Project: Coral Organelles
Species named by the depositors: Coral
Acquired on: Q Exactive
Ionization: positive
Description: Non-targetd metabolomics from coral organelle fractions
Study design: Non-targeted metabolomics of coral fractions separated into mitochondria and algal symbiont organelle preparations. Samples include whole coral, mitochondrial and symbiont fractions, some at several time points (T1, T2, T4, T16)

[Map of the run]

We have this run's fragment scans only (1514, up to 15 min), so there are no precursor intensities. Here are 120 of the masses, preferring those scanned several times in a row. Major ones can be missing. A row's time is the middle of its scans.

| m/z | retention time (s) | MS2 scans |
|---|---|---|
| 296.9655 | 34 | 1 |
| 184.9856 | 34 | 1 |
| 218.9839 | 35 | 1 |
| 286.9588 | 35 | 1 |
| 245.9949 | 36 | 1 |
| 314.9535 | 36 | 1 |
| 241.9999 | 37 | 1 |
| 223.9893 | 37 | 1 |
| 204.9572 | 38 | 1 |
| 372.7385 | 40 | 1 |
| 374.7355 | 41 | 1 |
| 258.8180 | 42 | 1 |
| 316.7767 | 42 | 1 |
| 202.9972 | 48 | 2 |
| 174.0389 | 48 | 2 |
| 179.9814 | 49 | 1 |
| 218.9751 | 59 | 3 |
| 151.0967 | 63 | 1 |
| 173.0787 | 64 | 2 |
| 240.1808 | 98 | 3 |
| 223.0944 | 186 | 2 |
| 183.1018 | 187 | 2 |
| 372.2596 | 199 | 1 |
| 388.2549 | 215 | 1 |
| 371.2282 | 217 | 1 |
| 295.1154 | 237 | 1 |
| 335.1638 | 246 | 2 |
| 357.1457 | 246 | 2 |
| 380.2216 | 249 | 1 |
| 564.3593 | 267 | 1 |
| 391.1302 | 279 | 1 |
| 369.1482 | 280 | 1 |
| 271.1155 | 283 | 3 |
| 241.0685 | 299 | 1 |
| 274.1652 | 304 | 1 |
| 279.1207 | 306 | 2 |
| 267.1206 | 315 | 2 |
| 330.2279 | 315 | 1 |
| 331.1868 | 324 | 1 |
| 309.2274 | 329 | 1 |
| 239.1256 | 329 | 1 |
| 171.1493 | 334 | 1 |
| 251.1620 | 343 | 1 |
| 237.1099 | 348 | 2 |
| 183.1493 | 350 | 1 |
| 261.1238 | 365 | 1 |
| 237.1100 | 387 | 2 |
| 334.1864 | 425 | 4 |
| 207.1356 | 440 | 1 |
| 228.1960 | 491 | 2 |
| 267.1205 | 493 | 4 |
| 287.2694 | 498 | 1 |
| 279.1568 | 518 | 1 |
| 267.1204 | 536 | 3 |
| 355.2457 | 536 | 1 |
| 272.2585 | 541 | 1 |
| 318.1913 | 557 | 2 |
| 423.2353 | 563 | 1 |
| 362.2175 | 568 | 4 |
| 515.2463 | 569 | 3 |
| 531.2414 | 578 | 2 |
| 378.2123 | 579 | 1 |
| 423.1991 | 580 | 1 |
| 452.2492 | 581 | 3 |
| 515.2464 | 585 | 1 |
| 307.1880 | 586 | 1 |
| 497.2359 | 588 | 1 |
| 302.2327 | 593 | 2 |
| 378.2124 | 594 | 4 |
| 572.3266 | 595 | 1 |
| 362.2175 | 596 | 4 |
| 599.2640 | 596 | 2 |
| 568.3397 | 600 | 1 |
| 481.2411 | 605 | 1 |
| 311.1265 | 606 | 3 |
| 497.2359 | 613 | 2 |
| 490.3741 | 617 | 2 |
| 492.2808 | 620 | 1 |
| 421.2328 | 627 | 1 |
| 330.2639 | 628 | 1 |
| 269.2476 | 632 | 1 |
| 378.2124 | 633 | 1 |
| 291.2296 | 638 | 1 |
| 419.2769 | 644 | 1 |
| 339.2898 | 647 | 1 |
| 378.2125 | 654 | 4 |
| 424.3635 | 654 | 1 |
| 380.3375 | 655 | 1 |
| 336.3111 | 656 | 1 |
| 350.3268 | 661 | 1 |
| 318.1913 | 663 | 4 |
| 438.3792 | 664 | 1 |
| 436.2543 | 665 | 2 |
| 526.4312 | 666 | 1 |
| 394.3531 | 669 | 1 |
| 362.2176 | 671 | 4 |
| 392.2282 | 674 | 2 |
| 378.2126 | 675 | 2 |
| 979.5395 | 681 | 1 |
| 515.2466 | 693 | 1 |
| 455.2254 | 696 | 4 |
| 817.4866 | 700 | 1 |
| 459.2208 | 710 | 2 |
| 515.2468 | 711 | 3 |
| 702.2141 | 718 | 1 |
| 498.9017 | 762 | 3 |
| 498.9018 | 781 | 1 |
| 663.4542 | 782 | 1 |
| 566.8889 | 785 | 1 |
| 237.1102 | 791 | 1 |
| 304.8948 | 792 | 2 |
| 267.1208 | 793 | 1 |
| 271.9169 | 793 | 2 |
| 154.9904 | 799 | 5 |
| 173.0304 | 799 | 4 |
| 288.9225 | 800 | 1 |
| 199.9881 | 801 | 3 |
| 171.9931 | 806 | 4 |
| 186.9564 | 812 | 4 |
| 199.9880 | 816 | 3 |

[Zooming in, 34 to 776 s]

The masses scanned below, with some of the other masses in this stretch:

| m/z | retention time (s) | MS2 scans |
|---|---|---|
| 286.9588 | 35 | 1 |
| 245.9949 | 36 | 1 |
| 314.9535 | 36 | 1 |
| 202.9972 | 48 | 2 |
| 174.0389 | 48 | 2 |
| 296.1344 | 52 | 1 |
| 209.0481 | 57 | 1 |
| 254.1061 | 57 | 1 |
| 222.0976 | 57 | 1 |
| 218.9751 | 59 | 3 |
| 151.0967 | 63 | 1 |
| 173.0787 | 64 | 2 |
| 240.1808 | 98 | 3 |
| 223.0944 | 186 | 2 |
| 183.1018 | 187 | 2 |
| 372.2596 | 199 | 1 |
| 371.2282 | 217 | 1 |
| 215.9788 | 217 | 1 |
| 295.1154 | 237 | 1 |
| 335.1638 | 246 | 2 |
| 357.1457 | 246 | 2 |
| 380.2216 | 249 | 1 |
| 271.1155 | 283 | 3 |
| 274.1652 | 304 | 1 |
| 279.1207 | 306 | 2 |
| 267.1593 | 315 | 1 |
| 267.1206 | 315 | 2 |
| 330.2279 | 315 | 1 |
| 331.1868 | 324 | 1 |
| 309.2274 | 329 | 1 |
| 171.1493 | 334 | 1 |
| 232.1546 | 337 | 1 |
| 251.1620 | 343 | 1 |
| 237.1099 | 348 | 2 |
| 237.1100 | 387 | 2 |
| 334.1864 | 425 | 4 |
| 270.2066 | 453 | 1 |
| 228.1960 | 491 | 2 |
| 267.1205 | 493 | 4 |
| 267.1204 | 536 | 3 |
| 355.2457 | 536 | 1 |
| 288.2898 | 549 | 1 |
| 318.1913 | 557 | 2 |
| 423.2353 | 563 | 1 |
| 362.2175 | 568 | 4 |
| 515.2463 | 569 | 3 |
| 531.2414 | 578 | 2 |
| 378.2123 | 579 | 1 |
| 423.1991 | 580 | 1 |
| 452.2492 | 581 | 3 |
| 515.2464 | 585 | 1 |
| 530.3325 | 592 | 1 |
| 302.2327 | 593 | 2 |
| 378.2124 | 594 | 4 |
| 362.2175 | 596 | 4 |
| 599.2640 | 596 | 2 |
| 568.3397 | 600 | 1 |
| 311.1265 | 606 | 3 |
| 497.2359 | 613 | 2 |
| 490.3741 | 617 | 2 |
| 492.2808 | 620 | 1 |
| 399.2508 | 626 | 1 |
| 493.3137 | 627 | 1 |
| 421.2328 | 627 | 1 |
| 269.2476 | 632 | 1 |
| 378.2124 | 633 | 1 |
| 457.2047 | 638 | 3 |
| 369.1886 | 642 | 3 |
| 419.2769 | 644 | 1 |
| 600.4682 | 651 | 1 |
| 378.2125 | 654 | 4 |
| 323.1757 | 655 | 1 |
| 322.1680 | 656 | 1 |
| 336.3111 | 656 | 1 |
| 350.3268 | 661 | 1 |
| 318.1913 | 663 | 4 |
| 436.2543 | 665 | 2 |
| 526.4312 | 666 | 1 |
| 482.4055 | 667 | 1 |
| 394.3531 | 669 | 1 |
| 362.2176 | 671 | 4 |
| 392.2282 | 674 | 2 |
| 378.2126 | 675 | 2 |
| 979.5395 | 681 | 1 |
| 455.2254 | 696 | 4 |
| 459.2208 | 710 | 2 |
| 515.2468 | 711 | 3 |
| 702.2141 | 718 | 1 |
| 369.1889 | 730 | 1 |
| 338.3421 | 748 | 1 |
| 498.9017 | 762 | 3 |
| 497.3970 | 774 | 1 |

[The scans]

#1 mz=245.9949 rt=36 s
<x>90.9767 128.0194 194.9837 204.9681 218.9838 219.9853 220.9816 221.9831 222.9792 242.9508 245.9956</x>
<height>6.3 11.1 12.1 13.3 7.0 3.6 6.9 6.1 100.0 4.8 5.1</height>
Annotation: Likely inorganic or metal-containing ion. Estimated probability 0.80.

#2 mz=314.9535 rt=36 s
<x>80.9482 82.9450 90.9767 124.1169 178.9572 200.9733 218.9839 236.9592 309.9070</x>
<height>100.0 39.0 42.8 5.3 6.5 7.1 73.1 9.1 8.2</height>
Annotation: Likely inorganic or metal-containing ion. Estimated probability 0.80.

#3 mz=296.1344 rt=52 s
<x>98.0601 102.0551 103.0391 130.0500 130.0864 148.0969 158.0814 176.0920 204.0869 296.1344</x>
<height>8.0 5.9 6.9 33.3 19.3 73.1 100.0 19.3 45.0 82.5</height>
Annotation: Tentative composition C11H22NO8+. Estimated probability 0.58.
Peaks: 98.0601 = C5H8NO+; 102.0551 = C4H8NO2+; 103.0391 = C4H7O3+; 130.0500 = C5H8NO3+; 130.0864 = C6H12NO2+; 148.0969 = C6H14NO3+; 158.0814 = C7H12NO3+; 176.0920 = C7H14NO4+; 204.0869 = C8H14NO5+ (C3H8O3 lost); 296.1344 = C11H22NO8+ (precursor)

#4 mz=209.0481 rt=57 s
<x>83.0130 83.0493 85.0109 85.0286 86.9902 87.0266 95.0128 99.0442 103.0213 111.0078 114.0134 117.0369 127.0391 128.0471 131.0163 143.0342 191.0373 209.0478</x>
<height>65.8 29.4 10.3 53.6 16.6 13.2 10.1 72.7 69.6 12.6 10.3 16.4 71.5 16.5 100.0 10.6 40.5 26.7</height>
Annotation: Ion formula C7H13O5S+; adduct and structure open. Estimated probability 1.00.
Peaks: 83.0130 = C4H3O2+; 83.0493 = C5H7O+; 85.0109 = C4H5S+; 85.0286 = C4H5O2+; 86.9902 = C3H3OS+; 87.0266 = C4H7S+; 95.0128 = C5H3O2+; 99.0442 = C5H7O2+; 103.0213 = C4H7OS+; 111.0078 = C5H3O3+; 117.0369 = C5H9OS+ (C2H4O4 lost); 127.0391 = C6H7O3+; 131.0163 = C5H7O2S+ (C2H6O3 lost); 143.0342 = C6H7O4+; 191.0373 = C7H11O4S+ (H2O lost); 209.0478 = C7H13O5S+ (precursor)

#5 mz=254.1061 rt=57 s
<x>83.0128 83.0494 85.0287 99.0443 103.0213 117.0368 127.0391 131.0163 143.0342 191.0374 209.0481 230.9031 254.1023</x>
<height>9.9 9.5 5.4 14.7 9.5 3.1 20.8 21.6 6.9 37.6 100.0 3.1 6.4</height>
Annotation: Neutral losses: C2H7N to 209.0481. Tentative formulas, best first: C9H20NO5S+ 0.66. The first would be C9H19NO5S as [M+H]+. If C9H20NO5S+: fragments: 209.0481 C7H13O5S+, 191.0374 C7H11O4S+, 143.0342 C6H7O4+, 131.0163 C5H7O2S+, 127.0391 C6H7O3+, 103.0213 C4H7OS+, 99.0443 C5H7O2+, 85.0287 C4H5O2+, 83.0494 C5H7O+, 83.0128 C4H3O2+. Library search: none.

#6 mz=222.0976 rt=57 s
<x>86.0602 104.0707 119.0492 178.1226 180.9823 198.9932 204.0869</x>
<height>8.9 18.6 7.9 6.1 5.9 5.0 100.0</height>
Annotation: Formula only (level 4): C8H15NO6, [M+H]+.
Peaks: 86.0602 = C4H8NO+; 104.0707 = C4H10NO2+; 204.0869 = C8H14NO5+ (H2O lost)

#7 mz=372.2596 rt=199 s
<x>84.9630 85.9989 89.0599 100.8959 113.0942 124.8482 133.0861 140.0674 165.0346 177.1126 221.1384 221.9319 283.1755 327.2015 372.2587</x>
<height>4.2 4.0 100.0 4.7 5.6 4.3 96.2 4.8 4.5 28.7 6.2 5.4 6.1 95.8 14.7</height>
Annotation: Ion C16H38NO8+, likely [M+NH4]+ of C16H34O8; structure open. Estimated probability 0.94.
Candidates for C16H34O8 [M+NH4]+, with the chance of each: CCOCCOCCOCCOCCOCCOCCOCCO: 0.20; something else: 0.80
Peaks: 89.0599 = C4H9O2+; 133.0861 = C6H13O3+; 177.1126 = C8H17O4+; 283.1755 = C12H27O7+ (C4H11NO lost); 327.2015 = C14H31O8+ (C2H7N lost); 372.2587 = C16H38NO8+ (precursor)

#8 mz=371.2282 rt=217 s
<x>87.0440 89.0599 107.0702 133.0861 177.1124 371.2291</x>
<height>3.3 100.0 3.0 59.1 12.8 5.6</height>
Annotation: C16H34O9, seen as [M+H]+; assigned to Octaethylene glycol, OCCOCCOCCOCCOCCOCCOCCOCCO. Estimated probability 0.92. Likely class: Organooxygen compounds.
Candidates for C16H34O9 [M+H]+, with the chance of each: Octaethylene glycol, OCCOCCOCCOCCOCCOCCOCCOCCO: 0.92; something else: 0.08
Peaks: 89.0599 = C4H9O2+; 133.0861 = C6H13O3+; 177.1124 = C8H17O4+; 371.2291 = C16H35O9+ (precursor)

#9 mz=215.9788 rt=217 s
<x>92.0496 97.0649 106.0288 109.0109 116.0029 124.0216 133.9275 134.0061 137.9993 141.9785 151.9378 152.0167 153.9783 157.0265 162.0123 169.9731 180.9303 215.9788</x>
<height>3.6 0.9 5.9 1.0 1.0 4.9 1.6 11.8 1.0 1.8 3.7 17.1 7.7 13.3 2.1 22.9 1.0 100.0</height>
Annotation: [M+H]+ of C7H5NO3S2; best candidate, uncertain: 2-Benzothiazolesulfonic acid, O=S(=O)(O)c1nc2ccccc2s1. Estimated probability 0.60.
Candidates for C7H5NO3S2 [M+H]+, with the chance of each: 2-Benzothiazolesulfonic acid, O=S(=O)(O)c1nc2ccccc2s1: 0.60; something else: 0.40
Peaks: 92.0496 = C6H6N+; 106.0288 = C6H4NO+; 109.0109 = C6H5S+; 124.0216 = C6H6NS+ (CO3S lost); 134.0061 = C7H4NS+ (H2O3S lost); 141.9785 = C5H4NS2+ (C2H2O3 lost); 152.0167 = C7H6NOS+ (O2S lost); 153.9783 = C6H4NS2+ (CH2O3 lost); 169.9731 = C6H4NOS2+ (CH2O2 lost); 215.9788 = C7H6NO3S2+ (precursor)

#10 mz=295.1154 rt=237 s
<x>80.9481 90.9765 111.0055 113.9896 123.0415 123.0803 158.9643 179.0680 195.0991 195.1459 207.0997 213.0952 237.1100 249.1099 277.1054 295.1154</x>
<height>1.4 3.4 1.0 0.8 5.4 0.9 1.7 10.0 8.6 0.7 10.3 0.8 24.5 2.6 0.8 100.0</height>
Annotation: Ion formula C13H20NaO6+; adduct and structure open. Estimated probability 0.96.
Peaks: 111.0055 = C3H4NaO3+; 195.0991 = C9H16NaO3+; 207.0997 = C10H16NaO3+ (C3H4O3 lost); 237.1100 = C11H18NaO4+ (C2H2O2 lost); 249.1099 = C12H18NaO4+ (CH2O2 lost); 295.1154 = C13H20NaO6+ (precursor)

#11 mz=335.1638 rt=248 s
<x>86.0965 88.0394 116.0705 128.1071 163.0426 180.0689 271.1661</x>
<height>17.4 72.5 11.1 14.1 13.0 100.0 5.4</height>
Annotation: Ion C14H27N2O5S+, likely [M+H]+ of C14H26N2O5S; structure open. Estimated probability 0.95. Likely class: Carboxylic acids and derivatives.
Peaks: 86.0965 = C5H12N+; 88.0394 = C3H6NO2+; 116.0705 = C5H10NO2+; 128.1071 = C7H14NO+; 163.0426 = C6H11O3S+; 180.0689 = C6H14NO3S+; 271.1661 = C13H23N2O4+ (CH4OS lost)

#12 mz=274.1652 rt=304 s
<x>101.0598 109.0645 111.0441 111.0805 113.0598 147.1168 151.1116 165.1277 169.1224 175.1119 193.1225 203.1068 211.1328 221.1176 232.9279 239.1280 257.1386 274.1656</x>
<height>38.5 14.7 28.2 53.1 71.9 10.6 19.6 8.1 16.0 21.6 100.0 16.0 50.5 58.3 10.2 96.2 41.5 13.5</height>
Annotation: Ion formula C13H24NO5+; adduct and structure open. Estimated probability 1.00.
Peaks: 101.0598 = C5H9O2+; 109.0645 = C7H9O+; 111.0441 = C6H7O2+; 111.0805 = C7H11O+; 113.0598 = C6H9O2+; 147.1168 = C11H15+; 151.1116 = C10H15O+; 165.1277 = C11H17O+; 169.1224 = C10H17O2+; 175.1119 = C12H15O+; 193.1225 = C12H17O2+; 203.1068 = C13H15O2+; 211.1328 = C12H19O3+ (CH5NO2 lost); 221.1176 = C13H17O3+ (2 H2O + NH3 lost); 239.1280 = C13H19O4+ (H2O + NH3 lost); 257.1386 = C13H21O5+ (NH3 lost); 274.1656 = C13H24NO5+ (precursor)

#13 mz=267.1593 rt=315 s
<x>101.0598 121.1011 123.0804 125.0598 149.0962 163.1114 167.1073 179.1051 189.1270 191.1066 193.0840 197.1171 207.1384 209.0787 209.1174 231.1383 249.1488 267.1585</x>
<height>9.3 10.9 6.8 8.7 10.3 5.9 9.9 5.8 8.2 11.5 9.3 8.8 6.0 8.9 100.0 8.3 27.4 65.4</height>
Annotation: Ion formula C15H23O4+; adduct and structure open. Estimated probability 1.00.
Peaks: 101.0598 = C5H9O2+; 121.1011 = C9H13+; 125.0598 = C7H9O2+; 149.0962 = C10H13O+; 163.1114 = C11H15O+; 167.1073 = C10H15O2+; 189.1270 = C13H17O+ (C2H6O3 lost); 191.1066 = C12H15O2+ (C3H8O2 lost); 197.1171 = C11H17O3+ (C4H6O lost); 207.1384 = C13H19O2+ (C2H4O2 lost); 209.1174 = C12H17O3+ (C3H6O lost); 231.1383 = C15H19O2+ (2 H2O lost); 249.1488 = C15H21O3+ (H2O lost); 267.1585 = C15H23O4+ (precursor)

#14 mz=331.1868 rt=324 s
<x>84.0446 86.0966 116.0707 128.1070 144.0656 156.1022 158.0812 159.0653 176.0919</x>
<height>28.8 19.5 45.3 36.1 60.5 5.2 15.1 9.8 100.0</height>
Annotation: Ion C15H27N2O6+, likely [M+H]+ of C15H26N2O6; structure open. Estimated probability 0.99.
Candidates for C15H26N2O6 [M+H]+, with the chance of each: COC(=O)CCC(NC(=O)C(CC(C)C)NC(C)=O)C(=O)OC: 0.50; something else: 0.50
Peaks: 84.0446 = C4H6NO+; 86.0966 = C5H12N+; 116.0707 = C5H10NO2+; 128.1070 = C7H14NO+; 144.0656 = C6H10NO3+; 156.1022 = C8H14NO2+; 158.0812 = C7H12NO3+; 159.0653 = C7H11O4+; 176.0919 = C7H14NO4+

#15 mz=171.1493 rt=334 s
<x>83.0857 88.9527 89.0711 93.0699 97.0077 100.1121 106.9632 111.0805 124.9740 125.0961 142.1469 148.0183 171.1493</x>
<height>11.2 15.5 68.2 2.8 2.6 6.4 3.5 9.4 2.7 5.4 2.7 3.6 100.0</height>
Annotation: Ion C9H19N2O+, likely [M+H]+ of C9H18N2O; structure open. Estimated probability 0.90.
Candidates for C9H18N2O [M+H]+, with the chance of each: 2-amino-N-cyclohexylpropanamide, CC(N)C(=O)NC1CCCCC1: 0.08; 2-(methylamino)-N-(1-methylcyclopentyl)acetamide, CNCC(=O)NC1(C)CCCC1: 0.04; 1-Cyclohexyl-3-ethylurea, CCNC(=O)NC1CCCCC1: 0.04; something else: 0.84
Peaks: 83.0857 = C6H11+ (C3H8N2O lost); 89.0711 = C3H9N2O+ (C6H10 lost); 93.0699 = C7H9+; 100.1121 = C6H14N+ (C3H5NO lost); 111.0805 = C7H11O+ (C2H8N2 lost); 125.0961 = C8H13O+ (CH6N2 lost); 171.1493 = C9H19N2O+ (precursor)

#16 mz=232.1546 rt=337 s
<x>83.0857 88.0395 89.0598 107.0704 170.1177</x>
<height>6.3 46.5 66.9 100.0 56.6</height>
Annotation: Ion formula C11H22NO4+; adduct and structure open. Estimated probability 1.00.
Peaks: 83.0857 = C6H11+; 88.0395 = C3H6NO2+; 89.0598 = C4H9O2+; 107.0704 = C4H11O3+; 170.1177 = C9H16NO2+ (C2H6O2 lost)

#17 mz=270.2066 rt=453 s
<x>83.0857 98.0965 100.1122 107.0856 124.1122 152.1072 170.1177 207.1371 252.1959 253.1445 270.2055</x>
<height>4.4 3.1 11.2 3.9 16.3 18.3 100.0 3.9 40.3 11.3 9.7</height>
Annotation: Ion C15H28NO3+, likely [M+H]+ of C15H27NO3; structure open. Estimated probability 0.97.
Peaks: 83.0857 = C6H11+; 100.1122 = C6H14N+; 124.1122 = C8H14N+; 152.1072 = C9H14NO+; 170.1177 = C9H16NO2+; 252.1959 = C15H26NO2+ (H2O lost); 270.2055 = C15H28NO3+ (precursor)

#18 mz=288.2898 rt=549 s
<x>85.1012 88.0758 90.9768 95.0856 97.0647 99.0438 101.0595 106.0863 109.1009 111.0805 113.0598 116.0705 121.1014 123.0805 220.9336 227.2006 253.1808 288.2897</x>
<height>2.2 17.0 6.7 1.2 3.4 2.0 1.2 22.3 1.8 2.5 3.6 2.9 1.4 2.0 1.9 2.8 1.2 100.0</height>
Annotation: Ion formula C17H38NO2+; adduct and structure open. Estimated probability 0.98.
Peaks: 85.1012 = C6H13+; 95.0856 = C7H11+; 97.0647 = C6H9O+; 101.0595 = C5H9O2+; 109.1009 = C8H13+; 111.0805 = C7H11O+; 121.1014 = C9H13+; 288.2897 = C17H38NO2+ (precursor)

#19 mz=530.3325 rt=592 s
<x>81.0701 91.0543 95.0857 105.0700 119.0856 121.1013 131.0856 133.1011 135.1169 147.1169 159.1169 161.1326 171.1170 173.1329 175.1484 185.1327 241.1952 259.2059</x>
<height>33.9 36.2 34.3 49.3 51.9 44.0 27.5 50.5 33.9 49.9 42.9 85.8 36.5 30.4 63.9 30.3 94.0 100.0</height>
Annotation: Ion C27H48NO9+, likely [M+NH4]+ of C27H44O9; structure open. Estimated probability 0.97.
Peaks: 81.0701 = C6H9+; 91.0543 = C7H7+; 95.0857 = C7H11+; 105.0700 = C8H9+; 119.0856 = C9H11+; 121.1013 = C9H13+; 131.0856 = C10H11+; 133.1011 = C10H13+; 135.1169 = C10H15+; 147.1169 = C11H15+; 159.1169 = C12H15+; 161.1326 = C12H17+; 171.1170 = C13H15+; 173.1329 = C13H17+; 175.1484 = C13H19+; 185.1327 = C14H17+; 241.1952 = C18H25+; 259.2059 = C18H27O+

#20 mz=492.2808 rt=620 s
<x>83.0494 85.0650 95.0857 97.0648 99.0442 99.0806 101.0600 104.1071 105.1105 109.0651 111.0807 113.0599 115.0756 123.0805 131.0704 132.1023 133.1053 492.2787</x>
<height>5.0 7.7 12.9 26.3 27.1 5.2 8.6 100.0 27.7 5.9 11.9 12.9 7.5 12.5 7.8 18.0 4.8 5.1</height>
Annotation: Ion formula C23H42NO10+; adduct and structure open. Another ion of the same compound would help confirm this. Estimated probability 0.91.
Peaks: 83.0494 = C5H7O+; 85.0650 = C5H9O+; 95.0857 = C7H11+; 97.0648 = C6H9O+; 99.0442 = C5H7O2+; 99.0806 = C6H11O+; 101.0600 = C5H9O2+; 109.0651 = C7H9O+; 111.0807 = C7H11O+; 113.0599 = C6H9O2+; 115.0756 = C6H11O2+; 131.0704 = C6H11O3+; 492.2787 = C23H42NO10+ (precursor)

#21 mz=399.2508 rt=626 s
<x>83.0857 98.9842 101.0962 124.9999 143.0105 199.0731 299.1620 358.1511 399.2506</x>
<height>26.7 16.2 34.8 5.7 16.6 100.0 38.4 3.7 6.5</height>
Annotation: Putatively Tri(butoxyethyl)phosphate (C18H39O7P, [M+H]+): CCCCOCCOP(=O)(OCCOCCCC)OCCOCCCC.
Peaks: 83.0857 = C6H11+; 98.9842 = H4O4P+; 101.0962 = C6H13O+; 124.9999 = C2H6O4P+; 143.0105 = C2H8O5P+; 199.0731 = C6H16O5P+; 299.1620 = C12H28O6P+; 399.2506 = C18H40O7P+ (precursor)

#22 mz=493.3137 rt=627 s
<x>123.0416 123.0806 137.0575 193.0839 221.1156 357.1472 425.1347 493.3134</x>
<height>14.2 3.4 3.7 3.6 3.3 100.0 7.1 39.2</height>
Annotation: Ion formula C26H46NaO7+; adduct and structure open. Another ion of the same compound would help confirm this. Some main peaks are unassigned, so the spectrum may be mixed.

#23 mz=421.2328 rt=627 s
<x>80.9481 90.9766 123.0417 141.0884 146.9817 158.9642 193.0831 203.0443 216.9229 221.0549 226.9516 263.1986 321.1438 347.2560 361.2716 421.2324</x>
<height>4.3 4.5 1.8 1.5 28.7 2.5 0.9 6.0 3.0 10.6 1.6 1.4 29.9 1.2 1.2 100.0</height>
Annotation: Elutes with scan 21, and the two masses fit one molecule, C18H39O7P, as [M+H]+ there and [M+Na]+ here. That would make the ion C18H39NaO7P+.
Candidates for C18H39O7P [M+Na]+, with the chance of each: Tri(butoxyethyl)phosphate, CCCCOCCOP(=O)(OCCOCCCC)OCCOCCCC: 0.17; something else: 0.83
Peaks: 141.0884 = C6H14NaO2+; 146.9817 = C2H5NaO4P+; 203.0443 = C6H13NaO4P+; 221.0549 = C6H15NaO5P+; 321.1438 = C12H27NaO6P+; 421.2324 = C18H39NaO7P+ (precursor)

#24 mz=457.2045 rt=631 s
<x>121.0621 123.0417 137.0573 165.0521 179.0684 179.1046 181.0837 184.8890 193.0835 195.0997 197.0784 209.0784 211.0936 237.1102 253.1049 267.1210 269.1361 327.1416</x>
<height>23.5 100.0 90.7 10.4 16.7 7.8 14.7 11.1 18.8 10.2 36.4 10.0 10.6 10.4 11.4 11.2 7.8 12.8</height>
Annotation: Ion C20H34NaO10+, likely [M+Na]+ of C20H34O10; structure open. Estimated probability 0.85.
Peaks: 121.0621 = C6H10NaO+; 165.0521 = C7H10NaO3+; 179.1046 = C9H16NaO2+; 181.0837 = C8H14NaO3+; 195.0997 = C9H16NaO3+; 197.0784 = C8H14NaO4+; 209.0784 = C9H14NaO4+; 211.0936 = C9H16NaO4+; 237.1102 = C11H18NaO4+; 253.1049 = C11H18NaO5+; 267.1210 = C12H20NaO5+; 269.1361 = C12H22NaO5+; 327.1416 = C14H24NaO7+

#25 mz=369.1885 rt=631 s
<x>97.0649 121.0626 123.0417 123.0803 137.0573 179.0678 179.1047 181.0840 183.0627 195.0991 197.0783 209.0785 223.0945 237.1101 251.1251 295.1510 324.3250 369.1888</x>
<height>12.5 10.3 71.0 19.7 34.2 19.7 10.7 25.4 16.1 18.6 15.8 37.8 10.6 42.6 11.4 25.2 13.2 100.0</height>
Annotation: Ion C17H30NaO7+, likely [M+Na]+ of C17H30O7; structure open. Estimated probability 0.84.
Peaks: 97.0649 = C6H9O+; 121.0626 = C6H10NaO+; 179.1047 = C9H16NaO2+; 181.0840 = C8H14NaO3+; 183.0627 = C7H12NaO4+; 195.0991 = C9H16NaO3+; 197.0783 = C8H14NaO4+; 209.0785 = C9H14NaO4+; 223.0945 = C10H16NaO4+; 237.1101 = C11H18NaO4+; 251.1251 = C12H20NaO4+; 295.1510 = C14H24NaO5+ (C3H6O2 lost); 369.1888 = C17H30NaO7+ (precursor)

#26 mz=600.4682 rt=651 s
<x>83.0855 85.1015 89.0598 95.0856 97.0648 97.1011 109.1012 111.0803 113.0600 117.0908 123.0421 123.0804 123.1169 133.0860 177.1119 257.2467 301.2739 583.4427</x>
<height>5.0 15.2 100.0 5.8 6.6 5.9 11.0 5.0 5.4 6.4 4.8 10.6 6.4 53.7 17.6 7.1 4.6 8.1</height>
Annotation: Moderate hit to Polidocanol, CCCCCCCCCCCCOCCOCCOCCOCCOCCOCCOCCOCCOCCO; C30H62O10 as [M+NH4]+. The formula is firmer than the structure. Branching and double-bond position are not determined by this spectrum.
Peaks: 85.1015 = C6H13+; 89.0598 = C4H9O2+; 117.0908 = C6H13O2+; 133.0860 = C6H13O3+; 177.1119 = C8H17O4+; 301.2739 = C18H37O3+

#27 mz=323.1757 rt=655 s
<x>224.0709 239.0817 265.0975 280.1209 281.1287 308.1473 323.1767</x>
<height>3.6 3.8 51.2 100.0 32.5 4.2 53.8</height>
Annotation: [M+H]+, C20H22N2O2, N(c1ccc(NC(C)C)c2c1C(=O)c1ccccc1C2=O)C(C)C, 1,4-Bis(N-isopropylamino)anthraquinone [level 2].
Peaks: 224.0709 = C14H10NO2+ (C6H13N lost); 239.0817 = C14H11N2O2+ (C6H12 lost); 265.0975 = C16H13N2O2+ (C4H10 lost); 280.1209 = C17H16N2O2+•; 281.1287 = C17H17N2O2+ (C3H6 lost); 323.1767 = C20H23N2O2+ (precursor)

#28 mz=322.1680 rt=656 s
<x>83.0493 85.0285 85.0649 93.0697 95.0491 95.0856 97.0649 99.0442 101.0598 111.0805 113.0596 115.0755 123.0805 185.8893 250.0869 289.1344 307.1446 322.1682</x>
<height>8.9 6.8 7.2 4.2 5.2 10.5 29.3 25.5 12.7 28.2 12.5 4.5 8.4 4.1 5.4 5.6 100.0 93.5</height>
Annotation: Tentative formulas, best first: C14H28NO5S+ 0.59. The first would be C14H27NO5S as [M+H]+. If C14H28NO5S+: fragments: 115.0755 C6H11O2+, 113.0596 C6H9O2+, 111.0805 C7H11O+, 101.0598 C5H9O2+, 99.0442 C5H7O2+, 97.0649 C6H9O+, 95.0856 C7H11+, 95.0491 C6H7O+, 93.0697 C7H9+, 85.0649 C5H9O+, 85.0285 C4H5O2+, 83.0493 C5H7O+. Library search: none.

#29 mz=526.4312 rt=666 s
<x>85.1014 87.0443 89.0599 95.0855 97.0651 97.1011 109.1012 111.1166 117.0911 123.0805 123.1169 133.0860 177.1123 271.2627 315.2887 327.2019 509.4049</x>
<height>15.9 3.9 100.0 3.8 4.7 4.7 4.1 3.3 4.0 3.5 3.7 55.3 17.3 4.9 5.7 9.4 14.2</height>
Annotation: Ion C27H60NO8+, likely [M+NH4]+ of C27H56O8; structure open. Estimated probability 0.94.
Candidates for C27H56O8 [M+NH4]+, with the chance of each: CCCCCCCCCCCCCOCCOCCOCCOCCOCCOCCOCCO: 0.19; CCCCCCCCCCCC(C)OCCOCCOCCOCCOCCOCCOCCO (in silico): 0.10; something else: 0.71
Peaks: 85.1014 = C6H13+; 97.0651 = C6H9O+; 97.1011 = C7H13+; 109.1012 = C8H13+; 117.0911 = C6H13O2+; 271.2627 = C17H35O2+; 327.2019 = C14H31O8+; 509.4049 = C27H57O8+ (NH3 lost)

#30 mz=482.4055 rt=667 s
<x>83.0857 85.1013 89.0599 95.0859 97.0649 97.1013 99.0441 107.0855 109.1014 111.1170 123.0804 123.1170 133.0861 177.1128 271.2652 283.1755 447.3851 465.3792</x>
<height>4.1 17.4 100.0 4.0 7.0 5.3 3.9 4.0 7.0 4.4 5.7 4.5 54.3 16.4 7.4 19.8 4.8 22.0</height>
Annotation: Ion C25H56NO7+, likely [M+NH4]+ of C25H52O7; structure open. Estimated probability 0.96.
Peaks: 83.0857 = C6H11+; 85.1013 = C6H13+; 95.0859 = C7H11+; 97.0649 = C6H9O+; 97.1013 = C7H13+; 107.0855 = C8H11+; 109.1014 = C8H13+; 111.1170 = C8H15+; 123.1170 = C9H15+; 283.1755 = C12H27O7+; 465.3792 = C25H53O7+ (NH3 lost)

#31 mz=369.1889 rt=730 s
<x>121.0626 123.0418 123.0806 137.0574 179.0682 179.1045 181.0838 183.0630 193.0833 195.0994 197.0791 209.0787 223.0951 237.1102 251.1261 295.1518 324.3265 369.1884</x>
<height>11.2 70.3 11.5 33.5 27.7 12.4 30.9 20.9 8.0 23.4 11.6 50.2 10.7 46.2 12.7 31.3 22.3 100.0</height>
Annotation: Ion C17H30NaO7+, likely [M+Na]+ of C17H30O7; structure open. Estimated probability 0.85.
Peaks: 121.0626 = C6H10NaO+; 179.1045 = C9H16NaO2+; 181.0838 = C8H14NaO3+; 183.0630 = C7H12NaO4+; 195.0994 = C9H16NaO3+; 197.0791 = C8H14NaO4+; 209.0787 = C9H14NaO4+; 223.0951 = C10H16NaO4+; 237.1102 = C11H18NaO4+; 251.1261 = C12H20NaO4+; 295.1518 = C14H24NaO5+ (C3H6O2 lost); 369.1884 = C17H30NaO7+ (precursor)

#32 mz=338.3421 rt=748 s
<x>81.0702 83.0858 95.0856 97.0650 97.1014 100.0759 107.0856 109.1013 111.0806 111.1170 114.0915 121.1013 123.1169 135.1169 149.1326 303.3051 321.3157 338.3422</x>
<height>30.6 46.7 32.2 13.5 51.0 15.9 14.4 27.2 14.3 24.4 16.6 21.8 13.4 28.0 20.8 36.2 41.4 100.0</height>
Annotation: Lipid FA 22:1 amide (C22H43NO, [M+H]+), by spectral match. Double-bond position and branching are not determined.
Peaks: 81.0702 = C6H9+; 83.0858 = C6H11+; 95.0856 = C7H11+; 97.0650 = C6H9O+; 97.1014 = C7H13+; 100.0759 = C5H10NO+; 107.0856 = C8H11+; 109.1013 = C8H13+; 111.0806 = C7H11O+; 111.1170 = C8H15+; 114.0915 = C6H12NO+; 121.1013 = C9H13+; 123.1169 = C9H15+; 135.1169 = C10H15+; 149.1326 = C11H17+; 303.3051 = C22H39+ (H2O + NH3 lost); 321.3157 = C22H41O+ (NH3 lost); 338.3422 = C22H44NO+ (precursor)

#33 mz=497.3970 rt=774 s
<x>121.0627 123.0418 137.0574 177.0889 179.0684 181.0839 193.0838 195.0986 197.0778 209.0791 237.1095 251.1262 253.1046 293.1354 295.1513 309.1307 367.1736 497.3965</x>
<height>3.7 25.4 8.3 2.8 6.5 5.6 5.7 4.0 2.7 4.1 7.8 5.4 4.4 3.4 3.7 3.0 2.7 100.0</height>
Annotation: Ion C31H54NaO3+, likely [M+Na]+ of C31H54O3; structure open. Another ion of the same compound would help confirm this. Estimated probability 0.86.
Peaks: 121.0627 = C6H10NaO+; 177.0889 = C9H14NaO2+; 181.0839 = C8H14NaO3+; 195.0986 = C9H16NaO3+; 497.3965 = C31H54NaO3+ (precursor)

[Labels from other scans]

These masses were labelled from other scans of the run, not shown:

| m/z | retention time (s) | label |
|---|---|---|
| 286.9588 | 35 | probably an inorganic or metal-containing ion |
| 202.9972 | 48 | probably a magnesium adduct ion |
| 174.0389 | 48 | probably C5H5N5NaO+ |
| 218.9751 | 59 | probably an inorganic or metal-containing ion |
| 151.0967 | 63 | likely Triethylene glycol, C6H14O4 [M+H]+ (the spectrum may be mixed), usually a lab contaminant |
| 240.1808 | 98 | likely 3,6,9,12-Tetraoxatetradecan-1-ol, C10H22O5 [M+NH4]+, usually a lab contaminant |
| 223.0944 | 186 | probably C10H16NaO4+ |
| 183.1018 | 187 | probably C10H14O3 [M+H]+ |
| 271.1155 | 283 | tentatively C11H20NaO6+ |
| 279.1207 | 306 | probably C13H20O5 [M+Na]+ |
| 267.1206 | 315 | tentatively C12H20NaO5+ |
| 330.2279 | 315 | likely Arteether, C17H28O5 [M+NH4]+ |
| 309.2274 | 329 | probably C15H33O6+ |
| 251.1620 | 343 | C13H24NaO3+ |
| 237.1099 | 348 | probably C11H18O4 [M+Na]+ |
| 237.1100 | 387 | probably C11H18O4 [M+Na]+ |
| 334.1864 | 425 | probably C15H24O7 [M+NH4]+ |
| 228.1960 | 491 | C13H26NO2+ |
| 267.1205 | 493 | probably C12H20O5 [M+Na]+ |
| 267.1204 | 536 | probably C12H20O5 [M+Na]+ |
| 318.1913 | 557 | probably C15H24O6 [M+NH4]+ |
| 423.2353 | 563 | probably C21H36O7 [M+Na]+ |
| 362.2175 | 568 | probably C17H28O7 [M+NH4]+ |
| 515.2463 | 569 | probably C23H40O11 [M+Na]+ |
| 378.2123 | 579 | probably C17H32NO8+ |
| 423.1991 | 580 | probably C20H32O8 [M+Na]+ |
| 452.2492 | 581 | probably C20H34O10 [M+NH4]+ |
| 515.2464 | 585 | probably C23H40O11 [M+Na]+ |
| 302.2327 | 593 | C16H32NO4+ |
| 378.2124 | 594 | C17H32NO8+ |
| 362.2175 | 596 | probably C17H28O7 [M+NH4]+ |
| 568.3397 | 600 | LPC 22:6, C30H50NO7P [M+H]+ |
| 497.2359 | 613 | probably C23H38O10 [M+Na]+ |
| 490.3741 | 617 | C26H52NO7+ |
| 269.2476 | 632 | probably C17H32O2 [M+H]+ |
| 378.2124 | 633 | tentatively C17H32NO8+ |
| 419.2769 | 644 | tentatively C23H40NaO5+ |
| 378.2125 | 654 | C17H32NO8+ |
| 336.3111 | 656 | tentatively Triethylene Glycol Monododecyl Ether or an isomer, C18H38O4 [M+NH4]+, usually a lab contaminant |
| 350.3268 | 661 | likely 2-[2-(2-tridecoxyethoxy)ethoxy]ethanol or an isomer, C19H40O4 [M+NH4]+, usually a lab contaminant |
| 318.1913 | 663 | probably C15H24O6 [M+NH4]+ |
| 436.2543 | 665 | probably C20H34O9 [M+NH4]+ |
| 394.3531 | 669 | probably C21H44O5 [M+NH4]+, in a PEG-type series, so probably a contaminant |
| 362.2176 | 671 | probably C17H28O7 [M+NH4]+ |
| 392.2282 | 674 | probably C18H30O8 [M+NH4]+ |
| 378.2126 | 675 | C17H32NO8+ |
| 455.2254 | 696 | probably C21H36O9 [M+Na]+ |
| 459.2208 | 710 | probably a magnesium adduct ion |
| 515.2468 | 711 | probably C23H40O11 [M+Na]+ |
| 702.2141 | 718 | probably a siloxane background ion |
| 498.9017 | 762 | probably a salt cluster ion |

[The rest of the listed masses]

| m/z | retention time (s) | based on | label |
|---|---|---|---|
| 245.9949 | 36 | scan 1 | probably an inorganic or metal-containing ion |
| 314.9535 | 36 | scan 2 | probably an inorganic or metal-containing ion |
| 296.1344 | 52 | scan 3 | tentatively C11H22NO8+ |
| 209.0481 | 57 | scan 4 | C7H13O5S+ |
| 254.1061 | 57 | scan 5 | no label |
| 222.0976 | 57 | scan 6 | probably C8H15NO6 [M+H]+ |
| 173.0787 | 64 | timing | probably [M+Na]+ of the molecule that gives 151.0967 (likely Triethylene glycol), usually a lab contaminant |
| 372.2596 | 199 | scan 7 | probably C16H34O8 [M+NH4]+ |
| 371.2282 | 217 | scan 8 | Octaethylene glycol, C16H34O9 [M+H]+, usually a lab contaminant |
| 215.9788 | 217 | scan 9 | tentatively 2-Benzothiazolesulfonic acid, C7H5NO3S2 [M+H]+, usually a lab contaminant |
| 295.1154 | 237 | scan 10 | C13H20NaO6+ |
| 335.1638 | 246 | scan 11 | probably C14H26N2O5S [M+H]+ |
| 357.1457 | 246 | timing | probably [M+Na]+ of the molecule that gives 335.1638 (C14H26N2O5S) |
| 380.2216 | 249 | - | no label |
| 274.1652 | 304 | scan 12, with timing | probably [M+NH4]+ of the molecule that gives 279.1207 (C13H20O5) |
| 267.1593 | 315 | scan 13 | C15H23O4+ |
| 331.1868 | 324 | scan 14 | probably C15H26N2O6 [M+H]+ |
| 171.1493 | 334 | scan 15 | probably C9H18N2O [M+H]+ |
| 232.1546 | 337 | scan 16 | C11H22NO4+ |
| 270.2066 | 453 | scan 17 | probably C15H27NO3 [M+H]+ |
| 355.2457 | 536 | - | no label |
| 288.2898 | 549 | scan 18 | C17H38NO2+ |
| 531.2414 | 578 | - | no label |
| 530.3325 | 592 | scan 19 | probably C27H44O9 [M+NH4]+ |
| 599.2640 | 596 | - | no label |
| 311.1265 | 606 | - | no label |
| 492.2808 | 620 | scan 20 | probably C23H42NO10+ |
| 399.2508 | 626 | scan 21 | putatively Tri(butoxyethyl)phosphate, C18H39O7P [M+H]+, usually a lab contaminant |
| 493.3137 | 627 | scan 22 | probably C26H46NaO7+ (the spectrum may be mixed) |
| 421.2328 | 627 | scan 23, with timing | probably [M+Na]+ of the molecule that gives 399.2508 (putatively Tri(butoxyethyl)phosphate), usually a lab contaminant |
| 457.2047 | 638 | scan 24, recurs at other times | probably C20H34O10 [M+Na]+ (perhaps background, or a peak's tail) |
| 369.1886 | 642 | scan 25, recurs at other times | probably C17H30O7 [M+Na]+ (perhaps background, or a peak's tail) |
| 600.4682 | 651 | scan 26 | tentatively Polidocanol or an isomer, C30H62O10 [M+NH4]+, usually a lab contaminant |
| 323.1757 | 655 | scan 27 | putatively 1,4-Bis(N-isopropylamino)anthraquinone, C20H22N2O2 [M+H]+, usually a lab contaminant |
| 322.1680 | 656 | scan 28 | no label |
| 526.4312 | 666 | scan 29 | probably C27H56O8 [M+NH4]+, in a PEG-type series, so probably a contaminant |
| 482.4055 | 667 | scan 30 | probably C25H52O7 [M+NH4]+, in a PEG-type series, so probably a contaminant |
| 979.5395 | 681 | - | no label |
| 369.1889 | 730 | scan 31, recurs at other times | probably C17H30O7 [M+Na]+ (perhaps background, or a peak's tail) |
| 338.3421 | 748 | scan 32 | putatively FA 22:1 amide, C22H43NO [M+H]+, usually a lab contaminant |
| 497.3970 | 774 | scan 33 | probably C31H54O3 [M+Na]+ |

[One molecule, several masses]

- At 63 s, 2 masses probably come from one molecule, likely Triethylene glycol (C6H14O4), usually a lab contaminant: 151.0967 [M+H]+ and 173.0787 [M+Na]+.
- At 246 s, 2 masses probably come from one molecule, C14H26N2O5S: 335.1638 [M+H]+ and 357.1457 [M+Na]+.
- At 306 s, 2 masses probably come from one molecule, C13H20O5: 279.1207 [M+Na]+ and 274.1652 [M+NH4]+.
- At 626 s, 2 masses probably come from one molecule, putatively Tri(butoxyethyl)phosphate (C18H39O7P), usually a lab contaminant: 399.2508 [M+H]+ and 421.2328 [M+Na]+.